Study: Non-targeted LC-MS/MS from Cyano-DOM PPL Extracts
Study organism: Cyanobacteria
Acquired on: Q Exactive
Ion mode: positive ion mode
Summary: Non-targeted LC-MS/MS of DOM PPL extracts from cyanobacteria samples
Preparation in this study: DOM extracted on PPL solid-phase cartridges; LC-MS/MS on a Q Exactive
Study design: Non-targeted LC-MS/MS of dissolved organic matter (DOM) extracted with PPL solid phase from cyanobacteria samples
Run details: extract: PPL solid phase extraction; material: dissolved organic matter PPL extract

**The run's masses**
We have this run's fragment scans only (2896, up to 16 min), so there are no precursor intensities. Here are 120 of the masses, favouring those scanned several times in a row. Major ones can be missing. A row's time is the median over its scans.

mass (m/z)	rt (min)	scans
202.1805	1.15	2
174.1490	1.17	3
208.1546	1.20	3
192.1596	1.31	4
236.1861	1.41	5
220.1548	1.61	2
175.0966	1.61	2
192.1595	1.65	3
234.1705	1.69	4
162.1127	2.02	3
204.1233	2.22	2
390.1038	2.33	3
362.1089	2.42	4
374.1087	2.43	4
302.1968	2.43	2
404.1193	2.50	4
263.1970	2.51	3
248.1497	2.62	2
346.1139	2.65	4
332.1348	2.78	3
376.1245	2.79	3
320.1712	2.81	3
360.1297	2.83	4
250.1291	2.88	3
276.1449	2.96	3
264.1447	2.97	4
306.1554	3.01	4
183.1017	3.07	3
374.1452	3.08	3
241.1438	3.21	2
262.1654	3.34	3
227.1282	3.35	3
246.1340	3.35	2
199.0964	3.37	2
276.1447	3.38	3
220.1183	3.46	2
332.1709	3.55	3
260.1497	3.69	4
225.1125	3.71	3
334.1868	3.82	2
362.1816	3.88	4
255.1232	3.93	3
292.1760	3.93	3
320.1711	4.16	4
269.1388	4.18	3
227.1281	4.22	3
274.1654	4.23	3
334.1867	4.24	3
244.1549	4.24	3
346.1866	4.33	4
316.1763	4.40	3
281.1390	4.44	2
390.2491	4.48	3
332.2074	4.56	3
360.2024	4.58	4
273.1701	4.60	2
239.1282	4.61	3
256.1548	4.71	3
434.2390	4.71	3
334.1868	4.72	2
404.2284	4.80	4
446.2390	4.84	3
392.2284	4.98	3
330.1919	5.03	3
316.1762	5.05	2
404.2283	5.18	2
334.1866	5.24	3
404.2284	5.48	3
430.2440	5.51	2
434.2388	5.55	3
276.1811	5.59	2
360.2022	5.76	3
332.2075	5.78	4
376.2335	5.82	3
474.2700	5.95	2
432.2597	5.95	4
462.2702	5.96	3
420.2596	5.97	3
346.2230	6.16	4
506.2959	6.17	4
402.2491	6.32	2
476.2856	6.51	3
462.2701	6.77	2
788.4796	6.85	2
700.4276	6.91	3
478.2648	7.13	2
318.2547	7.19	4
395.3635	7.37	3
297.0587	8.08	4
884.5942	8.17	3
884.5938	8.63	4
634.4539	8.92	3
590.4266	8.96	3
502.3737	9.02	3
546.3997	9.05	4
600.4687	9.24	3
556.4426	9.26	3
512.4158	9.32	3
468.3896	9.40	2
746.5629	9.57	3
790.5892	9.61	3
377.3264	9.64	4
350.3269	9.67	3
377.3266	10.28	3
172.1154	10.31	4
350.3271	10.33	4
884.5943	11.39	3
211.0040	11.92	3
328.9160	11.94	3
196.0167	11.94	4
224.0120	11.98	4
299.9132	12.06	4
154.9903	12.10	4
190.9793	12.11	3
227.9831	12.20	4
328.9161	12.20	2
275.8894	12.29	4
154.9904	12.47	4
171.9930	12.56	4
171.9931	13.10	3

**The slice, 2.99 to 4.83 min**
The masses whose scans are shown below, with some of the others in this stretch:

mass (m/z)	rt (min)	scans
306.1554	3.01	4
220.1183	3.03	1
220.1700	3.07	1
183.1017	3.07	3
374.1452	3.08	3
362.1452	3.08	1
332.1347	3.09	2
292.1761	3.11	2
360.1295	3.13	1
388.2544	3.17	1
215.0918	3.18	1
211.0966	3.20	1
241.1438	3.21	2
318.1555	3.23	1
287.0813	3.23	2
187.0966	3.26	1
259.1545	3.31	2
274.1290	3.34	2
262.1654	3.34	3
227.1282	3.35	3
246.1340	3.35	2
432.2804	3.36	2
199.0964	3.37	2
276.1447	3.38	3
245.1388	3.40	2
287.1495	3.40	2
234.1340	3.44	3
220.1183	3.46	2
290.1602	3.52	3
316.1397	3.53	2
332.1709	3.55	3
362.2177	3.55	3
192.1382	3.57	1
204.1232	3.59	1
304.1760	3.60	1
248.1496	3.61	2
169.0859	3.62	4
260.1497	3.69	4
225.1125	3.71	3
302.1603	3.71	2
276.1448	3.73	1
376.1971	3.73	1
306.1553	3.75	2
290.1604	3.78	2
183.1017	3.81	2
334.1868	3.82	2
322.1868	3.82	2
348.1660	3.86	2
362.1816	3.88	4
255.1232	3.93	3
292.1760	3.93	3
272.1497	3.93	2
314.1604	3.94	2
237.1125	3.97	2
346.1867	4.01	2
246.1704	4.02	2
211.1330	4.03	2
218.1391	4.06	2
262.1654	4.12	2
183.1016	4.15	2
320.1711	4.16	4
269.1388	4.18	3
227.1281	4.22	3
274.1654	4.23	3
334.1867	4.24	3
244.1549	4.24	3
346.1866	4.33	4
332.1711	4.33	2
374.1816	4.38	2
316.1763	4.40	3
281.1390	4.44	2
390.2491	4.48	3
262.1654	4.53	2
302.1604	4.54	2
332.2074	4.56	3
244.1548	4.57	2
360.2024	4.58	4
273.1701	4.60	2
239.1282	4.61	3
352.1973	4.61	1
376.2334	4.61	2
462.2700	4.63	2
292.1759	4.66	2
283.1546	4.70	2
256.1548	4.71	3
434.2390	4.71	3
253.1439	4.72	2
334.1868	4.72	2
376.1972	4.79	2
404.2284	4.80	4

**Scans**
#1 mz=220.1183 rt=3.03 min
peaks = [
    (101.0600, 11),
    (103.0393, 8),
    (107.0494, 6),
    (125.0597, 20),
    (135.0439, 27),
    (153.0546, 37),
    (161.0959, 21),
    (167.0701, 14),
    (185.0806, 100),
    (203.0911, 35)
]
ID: Ion C9H18NO5+, likely [M+NH4]+ of C9H14O5; structure open.
Annotated peaks: m/z 101.0600 C5H9O2+; m/z 103.0393 C4H7O3+; m/z 107.0494 C7H7O+; m/z 125.0597 C7H9O2+; m/z 135.0439 C8H7O2+; m/z 153.0546 C8H9O3+; m/z 167.0701 C9H11O3+; m/z 185.0806 C9H13O4+; m/z 203.0911 C9H15O5+

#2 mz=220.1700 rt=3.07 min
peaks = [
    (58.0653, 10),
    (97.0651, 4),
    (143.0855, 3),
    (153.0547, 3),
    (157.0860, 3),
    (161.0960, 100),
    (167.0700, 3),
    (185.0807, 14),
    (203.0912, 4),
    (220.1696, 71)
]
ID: Ion formula C14H22NO+; adduct and structure open.
Annotated peaks: m/z 58.0653 C3H8N+; m/z 161.0960 C11H13O+; m/z 220.1696 C14H22NO+ (precursor)

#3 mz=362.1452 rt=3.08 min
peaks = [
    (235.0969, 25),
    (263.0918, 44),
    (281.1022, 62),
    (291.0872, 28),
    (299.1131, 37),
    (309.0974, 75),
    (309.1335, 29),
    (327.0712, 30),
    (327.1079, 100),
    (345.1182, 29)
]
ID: Ion C15H24NO9+, likely [M+NH4]+ of C15H20O9; structure open.
Annotated peaks: m/z 235.0969 C13H15O4+; m/z 263.0918 C14H15O5+; m/z 281.1022 C14H17O6+; m/z 291.0872 C15H15O6+; m/z 299.1131 C14H19O7+; m/z 309.0974 C15H17O7+; m/z 327.1079 C15H19O8+; m/z 345.1182 C15H21O9+

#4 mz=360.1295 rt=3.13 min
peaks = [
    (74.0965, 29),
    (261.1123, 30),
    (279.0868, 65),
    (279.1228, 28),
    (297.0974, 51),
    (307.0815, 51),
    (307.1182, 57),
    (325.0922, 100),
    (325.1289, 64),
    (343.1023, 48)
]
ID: Ion formula C15H22NO9+; adduct and structure open.
Annotated peaks: m/z 279.0868 C14H15O6+; m/z 297.0974 C14H17O7+; m/z 307.0815 C15H15O7+; m/z 325.0922 C15H17O8+; m/z 343.1023 C15H19O9+

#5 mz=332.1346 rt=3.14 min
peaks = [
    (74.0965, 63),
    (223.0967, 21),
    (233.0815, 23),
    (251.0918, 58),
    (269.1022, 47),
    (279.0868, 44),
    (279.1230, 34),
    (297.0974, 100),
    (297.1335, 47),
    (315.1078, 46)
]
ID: Ion formula C14H22NO8+; adduct and structure open.
Annotated peaks: m/z 223.0967 C12H15O4+; m/z 233.0815 C13H13O4+; m/z 251.0918 C13H15O5+; m/z 269.1022 C13H17O6+; m/z 279.0868 C14H15O6+; m/z 297.0974 C14H17O7+; m/z 315.1078 C14H19O8+

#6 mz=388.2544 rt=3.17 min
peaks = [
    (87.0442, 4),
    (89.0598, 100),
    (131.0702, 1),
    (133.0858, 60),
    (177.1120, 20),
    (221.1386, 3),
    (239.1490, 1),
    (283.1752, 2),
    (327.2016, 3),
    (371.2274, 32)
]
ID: Best structure, with high confidence: Octaethylene glycol, OCCOCCOCCOCCOCCOCCOCCOCCO (C16H34O9, [M+NH4]+). Likely class: Organooxygen compounds.
Annotated peaks: m/z 89.0598 C4H9O2+; m/z 133.0858 C6H13O3+; m/z 177.1120 C8H17O4+; m/z 371.2274 C16H35O9+
Possible structures for C16H34O9 [M+NH4]+ (probability): Octaethylene glycol, OCCOCCOCCOCCOCCOCCOCCOCCO, p=0.92; other, p=0.08

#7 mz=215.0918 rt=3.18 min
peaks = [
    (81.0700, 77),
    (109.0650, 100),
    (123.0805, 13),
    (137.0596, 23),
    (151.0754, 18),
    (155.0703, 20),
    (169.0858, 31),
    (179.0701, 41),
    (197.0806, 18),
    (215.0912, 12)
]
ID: Ion C10H15O5+, likely [M+H]+ of C10H14O5; structure open.
Annotated peaks: m/z 81.0700 C6H9+; m/z 109.0650 C7H9O+; m/z 137.0596 C8H9O2+; m/z 151.0754 C9H11O2+; m/z 155.0703 C8H11O3+; m/z 169.0858 C9H13O3+; m/z 179.0701 C10H11O3+; m/z 197.0806 C10H13O4+; m/z 215.0912 C10H15O5+ (precursor)

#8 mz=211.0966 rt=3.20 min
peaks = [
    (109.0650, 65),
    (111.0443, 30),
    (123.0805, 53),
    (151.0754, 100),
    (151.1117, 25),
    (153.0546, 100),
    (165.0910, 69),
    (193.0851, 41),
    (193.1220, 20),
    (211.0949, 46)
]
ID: Ion formula C11H15O4+; adduct and structure open.
Annotated peaks: m/z 109.0650 C7H9O+; m/z 111.0443 C6H7O2+; m/z 151.0754 C9H11O2+; m/z 153.0546 C8H9O3+; m/z 165.0910 C10H13O2+; m/z 193.0851 C11H13O3+; m/z 211.0949 C11H15O4+ (precursor)

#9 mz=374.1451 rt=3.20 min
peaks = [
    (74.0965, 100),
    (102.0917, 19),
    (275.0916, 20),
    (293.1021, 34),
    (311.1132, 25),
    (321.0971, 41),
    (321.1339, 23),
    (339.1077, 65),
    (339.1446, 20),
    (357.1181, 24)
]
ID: Ion formula C16H24NO9+; adduct and structure open.
Annotated peaks: m/z 275.0916 C15H15O5+; m/z 293.1021 C15H17O6+; m/z 311.1132 C15H19O7+; m/z 321.0971 C16H17O7+; m/z 339.1077 C16H19O8+; m/z 357.1181 C16H21O9+

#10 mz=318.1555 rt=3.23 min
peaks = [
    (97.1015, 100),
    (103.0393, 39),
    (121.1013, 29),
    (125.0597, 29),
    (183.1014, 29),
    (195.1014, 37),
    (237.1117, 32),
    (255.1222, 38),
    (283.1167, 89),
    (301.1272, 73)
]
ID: Ion C14H24NO7+, likely [M+NH4]+ of C14H20O7; structure open.
Annotated peaks: m/z 97.1015 C7H13+; m/z 103.0393 C4H7O3+; m/z 121.1013 C9H13+; m/z 125.0597 C7H9O2+; m/z 183.1014 C10H15O3+; m/z 195.1014 C11H15O3+; m/z 237.1117 C13H17O4+; m/z 255.1222 C13H19O5+; m/z 283.1167 C14H19O6+; m/z 301.1272 C14H21O7+

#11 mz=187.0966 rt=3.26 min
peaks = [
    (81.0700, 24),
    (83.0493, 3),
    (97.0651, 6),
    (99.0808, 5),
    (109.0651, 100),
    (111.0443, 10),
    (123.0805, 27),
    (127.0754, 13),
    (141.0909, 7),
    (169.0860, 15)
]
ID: Ion formula C9H15O4+; adduct and structure open.
Annotated peaks: m/z 81.0700 C6H9+; m/z 97.0651 C6H9O+; m/z 99.0808 C6H11O+; m/z 109.0651 C7H9O+; m/z 111.0443 C6H7O2+; m/z 127.0754 C7H11O2+; m/z 141.0909 C8H13O2+; m/z 169.0860 C9H13O3+

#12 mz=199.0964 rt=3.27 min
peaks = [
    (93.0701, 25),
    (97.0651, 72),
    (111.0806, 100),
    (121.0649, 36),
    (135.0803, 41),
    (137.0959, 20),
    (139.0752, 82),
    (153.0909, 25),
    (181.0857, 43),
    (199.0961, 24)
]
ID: Ion formula C10H15O4+; adduct and structure open.
Annotated peaks: m/z 93.0701 C7H9+; m/z 97.0651 C6H9O+; m/z 111.0806 C7H11O+; m/z 121.0649 C8H9O+; m/z 135.0803 C9H11O+; m/z 137.0959 C9H13O+; m/z 139.0752 C8H11O2+; m/z 153.0909 C9H13O2+; m/z 181.0857 C10H13O3+; m/z 199.0961 C10H15O4+ (precursor)

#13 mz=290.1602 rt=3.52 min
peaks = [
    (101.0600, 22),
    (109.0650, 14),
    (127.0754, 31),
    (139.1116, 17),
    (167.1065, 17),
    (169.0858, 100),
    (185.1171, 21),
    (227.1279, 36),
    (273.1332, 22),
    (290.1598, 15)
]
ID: Ion formula C13H24NO6+; adduct and structure open.
Annotated peaks: m/z 101.0600 C5H9O2+; m/z 109.0650 C7H9O+; m/z 127.0754 C7H11O2+; m/z 139.1116 C9H15O+; m/z 167.1065 C10H15O2+; m/z 169.0858 C9H13O3+; m/z 185.1171 C10H17O3+; m/z 227.1279 C12H19O4+; m/z 273.1332 C13H21O6+; m/z 290.1598 C13H24NO6+ (precursor)

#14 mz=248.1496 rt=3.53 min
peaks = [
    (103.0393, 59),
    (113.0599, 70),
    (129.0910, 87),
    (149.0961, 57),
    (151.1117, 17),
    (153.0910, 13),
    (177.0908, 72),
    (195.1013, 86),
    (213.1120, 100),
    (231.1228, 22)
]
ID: Ion formula C11H22NO5+; adduct and structure open.
Annotated peaks: m/z 103.0393 C4H7O3+; m/z 113.0599 C6H9O2+; m/z 129.0910 C7H13O2+; m/z 149.0961 C10H13O+; m/z 151.1117 C10H15O+; m/z 153.0910 C9H13O2+; m/z 177.0908 C11H13O2+; m/z 195.1013 C11H15O3+; m/z 213.1120 C11H17O4+; m/z 231.1228 C11H19O5+

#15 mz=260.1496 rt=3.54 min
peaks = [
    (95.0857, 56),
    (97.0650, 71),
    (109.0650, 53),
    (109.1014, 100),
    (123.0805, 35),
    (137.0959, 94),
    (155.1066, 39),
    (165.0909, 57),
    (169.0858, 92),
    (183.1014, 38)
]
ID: Ion formula C12H22NO5+; adduct and structure open.
Annotated peaks: m/z 95.0857 C7H11+; m/z 97.0650 C6H9O+; m/z 109.0650 C7H9O+; m/z 109.1014 C8H13+; m/z 137.0959 C9H13O+; m/z 155.1066 C9H15O2+; m/z 165.0909 C10H13O2+; m/z 169.0858 C9H13O3+; m/z 183.1014 C10H15O3+

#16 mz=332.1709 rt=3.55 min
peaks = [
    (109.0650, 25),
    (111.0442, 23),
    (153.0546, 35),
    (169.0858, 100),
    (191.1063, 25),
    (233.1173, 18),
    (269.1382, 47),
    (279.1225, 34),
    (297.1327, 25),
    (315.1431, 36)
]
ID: Ion formula C15H26NO7+; adduct and structure open.
Annotated peaks: m/z 109.0650 C7H9O+; m/z 111.0442 C6H7O2+; m/z 153.0546 C8H9O3+; m/z 169.0858 C9H13O3+; m/z 191.1063 C12H15O2+; m/z 233.1173 C14H17O3+; m/z 269.1382 C14H21O5+; m/z 279.1225 C15H19O5+; m/z 297.1327 C15H21O6+; m/z 315.1431 C15H23O7+

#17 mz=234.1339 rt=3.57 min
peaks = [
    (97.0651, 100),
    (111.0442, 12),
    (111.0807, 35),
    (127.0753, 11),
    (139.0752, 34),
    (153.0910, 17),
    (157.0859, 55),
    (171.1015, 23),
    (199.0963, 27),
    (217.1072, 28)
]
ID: Ion formula C10H20NO5+; adduct and structure open.
Annotated peaks: m/z 97.0651 C6H9O+; m/z 111.0442 C6H7O2+; m/z 111.0807 C7H11O+; m/z 127.0753 C7H11O2+; m/z 139.0752 C8H11O2+; m/z 153.0910 C9H13O2+; m/z 157.0859 C8H13O3+; m/z 171.1015 C9H15O3+; m/z 199.0963 C10H15O4+; m/z 217.1072 C10H17O5+

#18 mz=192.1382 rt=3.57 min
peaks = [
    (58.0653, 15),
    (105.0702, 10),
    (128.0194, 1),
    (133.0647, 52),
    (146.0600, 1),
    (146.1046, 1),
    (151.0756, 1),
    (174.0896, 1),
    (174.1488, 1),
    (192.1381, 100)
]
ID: Ion formula C12H18NO+; adduct and structure open.
Annotated peaks: m/z 58.0653 C3H8N+; m/z 105.0702 C8H9+; m/z 133.0647 C9H9O+; m/z 192.1381 C12H18NO+ (precursor)

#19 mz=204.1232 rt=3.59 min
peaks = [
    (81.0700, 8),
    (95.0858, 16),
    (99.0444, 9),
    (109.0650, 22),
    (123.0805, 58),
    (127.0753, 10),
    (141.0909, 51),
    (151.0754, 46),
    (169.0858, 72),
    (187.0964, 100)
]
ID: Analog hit: gamma-Octanolactone | CCCCC1CCC(=O)O1 | [M+NH4]+ | delta +43.9898 | +CO2. 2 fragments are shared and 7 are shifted. So [M+NH4]+ of C9H14O4. The link is tentative.
Annotated peaks: m/z 81.0700 C6H9+; m/z 99.0444 C5H7O2+; m/z 127.0753 C7H11O2+; m/z 141.0909 C8H13O2+; m/z 151.0754 C9H11O2+; m/z 169.0858 C9H13O3+; m/z 187.0964 C9H15O4+

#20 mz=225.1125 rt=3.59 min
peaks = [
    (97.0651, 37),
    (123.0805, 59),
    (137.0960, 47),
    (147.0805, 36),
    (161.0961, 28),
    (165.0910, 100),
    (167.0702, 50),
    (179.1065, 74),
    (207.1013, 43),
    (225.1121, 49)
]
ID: Ion formula C12H17O4+; adduct and structure open.
Annotated peaks: m/z 97.0651 C6H9O+; m/z 137.0960 C9H13O+; m/z 147.0805 C10H11O+; m/z 161.0961 C11H13O+; m/z 165.0910 C10H13O2+; m/z 167.0702 C9H11O3+; m/z 179.1065 C11H15O2+; m/z 207.1013 C12H15O3+; m/z 225.1121 C12H17O4+ (precursor)

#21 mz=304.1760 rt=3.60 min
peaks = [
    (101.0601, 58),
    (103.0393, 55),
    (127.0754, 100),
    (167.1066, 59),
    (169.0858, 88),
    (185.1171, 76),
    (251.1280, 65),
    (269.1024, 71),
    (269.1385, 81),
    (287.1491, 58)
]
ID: Ion formula C14H26NO6+; adduct and structure open.
Annotated peaks: m/z 101.0601 C5H9O2+; m/z 103.0393 C4H7O3+; m/z 127.0754 C7H11O2+; m/z 167.1066 C10H15O2+; m/z 169.0858 C9H13O3+; m/z 185.1171 C10H17O3+; m/z 251.1280 C14H19O4+; m/z 269.1385 C14H21O5+; m/z 287.1491 C14H23O6+

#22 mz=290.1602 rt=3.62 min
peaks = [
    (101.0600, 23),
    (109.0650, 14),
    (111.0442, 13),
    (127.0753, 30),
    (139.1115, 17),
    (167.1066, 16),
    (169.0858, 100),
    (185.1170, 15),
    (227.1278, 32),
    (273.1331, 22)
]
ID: Ion formula C13H24NO6+; adduct and structure open.
Annotated peaks: m/z 101.0600 C5H9O2+; m/z 109.0650 C7H9O+; m/z 111.0442 C6H7O2+; m/z 127.0753 C7H11O2+; m/z 139.1115 C9H15O+; m/z 167.1066 C10H15O2+; m/z 169.0858 C9H13O3+; m/z 185.1170 C10H17O3+; m/z 227.1278 C12H19O4+; m/z 273.1331 C13H21O6+

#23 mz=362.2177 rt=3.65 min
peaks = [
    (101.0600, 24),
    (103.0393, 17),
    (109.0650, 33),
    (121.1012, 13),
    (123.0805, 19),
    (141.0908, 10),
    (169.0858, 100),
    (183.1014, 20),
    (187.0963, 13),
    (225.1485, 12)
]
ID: Ion C17H32NO7+, likely [M+NH4]+ of C17H28O7; structure open.
Annotated peaks: m/z 101.0600 C5H9O2+; m/z 103.0393 C4H7O3+; m/z 109.0650 C7H9O+; m/z 121.1012 C9H13+; m/z 141.0908 C8H13O2+; m/z 169.0858 C9H13O3+; m/z 183.1014 C10H15O3+; m/z 187.0963 C9H15O4+; m/z 225.1485 C13H21O3+

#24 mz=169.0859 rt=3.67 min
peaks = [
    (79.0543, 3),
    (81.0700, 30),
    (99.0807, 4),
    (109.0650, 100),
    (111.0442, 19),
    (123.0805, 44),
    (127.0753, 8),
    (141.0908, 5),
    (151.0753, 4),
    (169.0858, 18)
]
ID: Ion formula C9H13O3+; adduct and structure open.
Annotated peaks: m/z 81.0700 C6H9+; m/z 109.0650 C7H9O+; m/z 111.0442 C6H7O2+; m/z 127.0753 C7H11O2+; m/z 141.0908 C8H13O2+; m/z 151.0753 C9H11O2+; m/z 169.0858 C9H13O3+ (precursor)

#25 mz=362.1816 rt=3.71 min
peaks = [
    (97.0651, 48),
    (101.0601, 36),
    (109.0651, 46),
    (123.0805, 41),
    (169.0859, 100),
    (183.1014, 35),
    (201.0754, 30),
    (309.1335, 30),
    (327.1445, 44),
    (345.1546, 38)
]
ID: Ion formula C16H28NO8+; adduct and structure open.
Annotated peaks: m/z 97.0651 C6H9O+; m/z 101.0601 C5H9O2+; m/z 109.0651 C7H9O+; m/z 169.0859 C9H13O3+; m/z 183.1014 C10H15O3+; m/z 201.0754 C9H13O5+; m/z 309.1335 C16H21O6+; m/z 327.1445 C16H23O7+; m/z 345.1546 C16H25O8+

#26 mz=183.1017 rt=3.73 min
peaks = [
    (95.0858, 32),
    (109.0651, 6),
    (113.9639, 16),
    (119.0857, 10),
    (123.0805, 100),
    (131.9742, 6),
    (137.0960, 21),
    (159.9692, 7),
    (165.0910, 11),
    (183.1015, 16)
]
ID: Ion formula C10H15O3+; adduct and structure open.
Annotated peaks: m/z 95.0858 C7H11+; m/z 109.0651 C7H9O+; m/z 119.0857 C9H11+; m/z 137.0960 C9H13O+; m/z 165.0910 C10H13O2+; m/z 183.1015 C10H15O3+ (precursor)

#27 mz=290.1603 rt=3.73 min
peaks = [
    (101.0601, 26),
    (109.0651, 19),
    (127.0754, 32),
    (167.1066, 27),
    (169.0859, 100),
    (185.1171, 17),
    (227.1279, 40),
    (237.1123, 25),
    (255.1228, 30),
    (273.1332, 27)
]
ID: Ion formula C13H24NO6+; adduct and structure open.
Annotated peaks: m/z 101.0601 C5H9O2+; m/z 109.0651 C7H9O+; m/z 127.0754 C7H11O2+; m/z 167.1066 C10H15O2+; m/z 169.0859 C9H13O3+; m/z 185.1171 C10H17O3+; m/z 227.1279 C12H19O4+; m/z 237.1123 C13H17O4+; m/z 255.1228 C13H19O5+; m/z 273.1332 C13H21O6+

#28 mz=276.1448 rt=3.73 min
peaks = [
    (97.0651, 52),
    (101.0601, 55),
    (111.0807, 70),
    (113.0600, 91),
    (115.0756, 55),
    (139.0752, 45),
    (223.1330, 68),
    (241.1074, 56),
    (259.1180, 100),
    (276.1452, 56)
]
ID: Ion C12H22NO6+, likely [M+NH4]+ of C12H18O6; structure open.
Annotated peaks: m/z 97.0651 C6H9O+; m/z 101.0601 C5H9O2+; m/z 111.0807 C7H11O+; m/z 113.0600 C6H9O2+; m/z 115.0756 C6H11O2+; m/z 139.0752 C8H11O2+; m/z 241.1074 C12H17O5+; m/z 259.1180 C12H19O6+; m/z 276.1452 C12H22NO6+ (precursor)

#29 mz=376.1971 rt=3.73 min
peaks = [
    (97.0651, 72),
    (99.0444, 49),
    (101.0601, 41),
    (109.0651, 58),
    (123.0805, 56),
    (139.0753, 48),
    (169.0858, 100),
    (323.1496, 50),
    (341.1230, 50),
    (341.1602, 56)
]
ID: Ion formula C17H30NO8+; adduct and structure open.
Annotated peaks: m/z 97.0651 C6H9O+; m/z 99.0444 C5H7O2+; m/z 101.0601 C5H9O2+; m/z 109.0651 C7H9O+; m/z 139.0753 C8H11O2+; m/z 169.0858 C9H13O3+; m/z 323.1496 C17H23O6+; m/z 341.1602 C17H25O7+

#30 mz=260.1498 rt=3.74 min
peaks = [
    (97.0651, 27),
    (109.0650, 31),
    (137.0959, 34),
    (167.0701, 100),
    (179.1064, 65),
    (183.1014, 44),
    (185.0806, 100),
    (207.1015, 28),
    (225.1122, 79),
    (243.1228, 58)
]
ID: Ion C12H22NO5+, likely [M+NH4]+ of C12H18O5; structure open.
Annotated peaks: m/z 97.0651 C6H9O+; m/z 109.0650 C7H9O+; m/z 137.0959 C9H13O+; m/z 167.0701 C9H11O3+; m/z 179.1064 C11H15O2+; m/z 183.1014 C10H15O3+; m/z 185.0806 C9H13O4+; m/z 207.1015 C12H15O3+; m/z 225.1122 C12H17O4+; m/z 243.1228 C12H19O5+

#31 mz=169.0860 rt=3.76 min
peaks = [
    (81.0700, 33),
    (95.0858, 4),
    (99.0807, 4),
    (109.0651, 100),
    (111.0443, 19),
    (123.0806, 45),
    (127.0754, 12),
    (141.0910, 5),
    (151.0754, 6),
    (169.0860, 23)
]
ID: Ion formula C9H13O3+; adduct and structure open.
Annotated peaks: m/z 81.0700 C6H9+; m/z 95.0858 C7H11+; m/z 109.0651 C7H9O+; m/z 111.0443 C6H7O2+; m/z 127.0754 C7H11O2+; m/z 141.0910 C8H13O2+; m/z 151.0754 C9H11O2+; m/z 169.0860 C9H13O3+ (precursor)

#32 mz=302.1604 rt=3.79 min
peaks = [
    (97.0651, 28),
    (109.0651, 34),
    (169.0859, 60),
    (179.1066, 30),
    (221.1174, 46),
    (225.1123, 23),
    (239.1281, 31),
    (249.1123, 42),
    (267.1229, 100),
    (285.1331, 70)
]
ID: Ion C14H24NO6+, likely [M+NH4]+ of C14H20O6; structure open.
Annotated peaks: m/z 97.0651 C6H9O+; m/z 109.0651 C7H9O+; m/z 169.0859 C9H13O3+; m/z 179.1066 C11H15O2+; m/z 221.1174 C13H17O3+; m/z 225.1123 C12H17O4+; m/z 239.1281 C13H19O4+; m/z 249.1123 C14H17O4+; m/z 267.1229 C14H19O5+; m/z 285.1331 C14H21O6+

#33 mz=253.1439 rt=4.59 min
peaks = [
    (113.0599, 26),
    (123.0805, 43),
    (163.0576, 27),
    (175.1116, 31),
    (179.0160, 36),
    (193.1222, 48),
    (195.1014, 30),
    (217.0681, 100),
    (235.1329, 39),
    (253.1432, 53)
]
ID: Ion C14H21O4+, likely [M+H]+ of C14H20O4; structure open.
Annotated peaks: m/z 113.0599 C6H9O2+; m/z 175.1116 C12H15O+; m/z 193.1222 C12H17O2+; m/z 195.1014 C11H15O3+; m/z 235.1329 C14H19O3+; m/z 253.1432 C14H21O4+ (precursor)

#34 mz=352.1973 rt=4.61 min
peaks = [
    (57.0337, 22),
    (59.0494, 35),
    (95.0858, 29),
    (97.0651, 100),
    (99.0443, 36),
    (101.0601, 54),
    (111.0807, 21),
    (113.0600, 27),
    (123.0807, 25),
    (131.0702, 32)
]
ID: Ion C15H30NO8+, likely [M+NH4]+ of C15H26O8; structure open.
Annotated peaks: m/z 57.0337 C3H5O+; m/z 59.0494 C3H7O+; m/z 95.0858 C7H11+; m/z 97.0651 C6H9O+; m/z 99.0443 C5H7O2+; m/z 101.0601 C5H9O2+; m/z 111.0807 C7H11O+; m/z 113.0600 C6H9O2+; m/z 131.0702 C6H11O3+

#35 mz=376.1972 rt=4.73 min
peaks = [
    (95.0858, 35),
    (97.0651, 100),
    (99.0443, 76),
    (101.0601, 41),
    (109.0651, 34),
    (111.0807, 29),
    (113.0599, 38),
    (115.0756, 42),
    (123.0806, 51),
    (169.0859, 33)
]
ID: Ion C17H30NO8+, likely [M+NH4]+ of C17H26O8; structure open.
Annotated peaks: m/z 95.0858 C7H11+; m/z 97.0651 C6H9O+; m/z 99.0443 C5H7O2+; m/z 101.0601 C5H9O2+; m/z 109.0651 C7H9O+; m/z 111.0807 C7H11O+; m/z 113.0599 C6H9O2+; m/z 115.0756 C6H11O2+; m/z 169.0859 C9H13O3+

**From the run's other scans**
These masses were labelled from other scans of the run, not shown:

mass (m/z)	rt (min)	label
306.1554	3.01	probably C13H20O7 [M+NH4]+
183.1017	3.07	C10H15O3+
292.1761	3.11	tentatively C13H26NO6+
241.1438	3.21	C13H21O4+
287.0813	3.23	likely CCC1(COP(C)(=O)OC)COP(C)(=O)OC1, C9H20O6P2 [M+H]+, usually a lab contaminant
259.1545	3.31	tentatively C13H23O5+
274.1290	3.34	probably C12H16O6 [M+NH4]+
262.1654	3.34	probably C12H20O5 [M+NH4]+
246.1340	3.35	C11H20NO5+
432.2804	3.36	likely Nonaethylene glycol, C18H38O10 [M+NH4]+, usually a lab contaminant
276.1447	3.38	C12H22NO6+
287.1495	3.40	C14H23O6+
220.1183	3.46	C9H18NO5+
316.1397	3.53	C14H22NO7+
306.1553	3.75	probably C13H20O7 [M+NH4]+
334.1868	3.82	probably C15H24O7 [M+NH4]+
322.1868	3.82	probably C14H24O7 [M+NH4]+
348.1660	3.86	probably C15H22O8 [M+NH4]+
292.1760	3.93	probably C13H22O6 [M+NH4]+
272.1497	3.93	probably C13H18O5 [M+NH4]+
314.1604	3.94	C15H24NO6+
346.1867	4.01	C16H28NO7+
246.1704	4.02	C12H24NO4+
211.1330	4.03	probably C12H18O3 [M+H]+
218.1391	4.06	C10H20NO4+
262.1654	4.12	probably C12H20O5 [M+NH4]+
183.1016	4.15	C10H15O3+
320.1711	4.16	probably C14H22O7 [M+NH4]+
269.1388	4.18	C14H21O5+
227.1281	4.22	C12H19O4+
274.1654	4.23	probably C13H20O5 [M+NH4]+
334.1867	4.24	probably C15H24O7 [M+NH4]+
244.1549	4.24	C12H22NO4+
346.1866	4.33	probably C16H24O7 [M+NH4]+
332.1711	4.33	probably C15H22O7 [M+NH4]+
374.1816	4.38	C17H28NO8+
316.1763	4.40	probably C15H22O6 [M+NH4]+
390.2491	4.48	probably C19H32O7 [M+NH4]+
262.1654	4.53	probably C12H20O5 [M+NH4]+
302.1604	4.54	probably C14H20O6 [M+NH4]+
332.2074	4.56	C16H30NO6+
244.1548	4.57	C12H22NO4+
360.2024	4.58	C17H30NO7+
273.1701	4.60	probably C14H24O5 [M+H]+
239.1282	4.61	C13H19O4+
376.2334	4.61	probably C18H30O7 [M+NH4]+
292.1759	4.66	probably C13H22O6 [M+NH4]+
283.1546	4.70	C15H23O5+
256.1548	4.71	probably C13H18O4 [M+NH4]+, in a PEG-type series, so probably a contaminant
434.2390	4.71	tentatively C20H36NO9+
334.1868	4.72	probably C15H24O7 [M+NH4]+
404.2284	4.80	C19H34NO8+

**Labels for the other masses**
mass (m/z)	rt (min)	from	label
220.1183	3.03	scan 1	probably C9H14O5 [M+NH4]+
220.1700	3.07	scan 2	C14H22NO+
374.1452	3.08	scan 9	C16H24NO9+
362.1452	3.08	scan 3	probably C15H20O9 [M+NH4]+
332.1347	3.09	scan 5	C14H22NO8+
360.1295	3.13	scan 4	C15H22NO9+
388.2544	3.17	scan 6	Octaethylene glycol, C16H34O9 [M+NH4]+, usually a lab contaminant
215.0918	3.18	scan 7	probably C10H14O5 [M+H]+
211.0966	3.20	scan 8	C11H15O4+
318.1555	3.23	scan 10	probably C14H20O7 [M+NH4]+
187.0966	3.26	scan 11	C9H15O4+
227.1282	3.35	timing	probably [M+H-H2O]+ of the molecule that gives 262.1654 (C12H20O5)
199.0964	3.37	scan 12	C10H15O4+
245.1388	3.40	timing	probably [M+H]+ of the molecule that gives 262.1654 (C12H20O5)
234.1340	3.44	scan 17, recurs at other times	C10H20NO5+ (perhaps background, or a peak's tail)
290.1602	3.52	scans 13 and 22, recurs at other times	C13H24NO6+ (perhaps background, or a peak's tail)
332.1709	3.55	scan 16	C15H26NO7+
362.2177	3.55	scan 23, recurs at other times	probably C17H28O7 [M+NH4]+ (perhaps background, or a peak's tail)
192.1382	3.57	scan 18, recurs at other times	C12H18NO+ (perhaps background, or a peak's tail)
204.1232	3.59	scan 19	probably C9H14O4 [M+NH4]+
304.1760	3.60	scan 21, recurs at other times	C14H26NO6+ (perhaps background, or a peak's tail)
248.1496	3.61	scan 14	C11H22NO5+
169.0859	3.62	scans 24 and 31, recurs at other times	C9H13O3+ (perhaps background, or a peak's tail)
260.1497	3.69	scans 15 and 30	probably C12H18O5 [M+NH4]+
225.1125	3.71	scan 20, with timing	probably [M+H-H2O]+ of the molecule that gives 260.1497 (C12H18O5)
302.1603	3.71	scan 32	probably C14H20O6 [M+NH4]+
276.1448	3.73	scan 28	probably C12H18O6 [M+NH4]+
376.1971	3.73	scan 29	C17H30NO8+
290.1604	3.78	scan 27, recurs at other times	C13H24NO6+ (perhaps background, or a peak's tail)
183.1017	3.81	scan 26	C10H15O3+
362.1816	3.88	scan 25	C16H28NO8+
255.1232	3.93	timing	probably [M+H]+ of the molecule that gives 272.1497 (C13H18O5)
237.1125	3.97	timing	probably [M+H-H2O]+ of the molecule that gives 272.1497 (C13H18O5)
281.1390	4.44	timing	probably [M+H-H2O]+ of the molecule that gives 316.1763 (C15H22O6)
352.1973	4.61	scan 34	probably C15H26O8 [M+NH4]+
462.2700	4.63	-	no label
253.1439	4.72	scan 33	probably C14H20O4 [M+H]+
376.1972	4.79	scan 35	probably C17H26O8 [M+NH4]+

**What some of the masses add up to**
- At 3.34 min, 3 masses probably come from one molecule, C12H20O5: 262.1654 [M+NH4]+, 245.1388 [M+H]+ and 227.1282 [M+H-H2O]+.
- At 3.69 min, 2 masses probably come from one molecule, C12H18O5: 260.1497 [M+NH4]+ and 225.1125 [M+H-H2O]+.
- At 3.93 min, 3 masses probably come from one molecule, C13H18O5: 272.1497 [M+NH4]+, 255.1232 [M+H]+ and 237.1125 [M+H-H2O]+.
- At 4.40 min, 2 masses probably come from one molecule, C15H22O6: 316.1763 [M+NH4]+ and 281.1390 [M+H-H2O]+.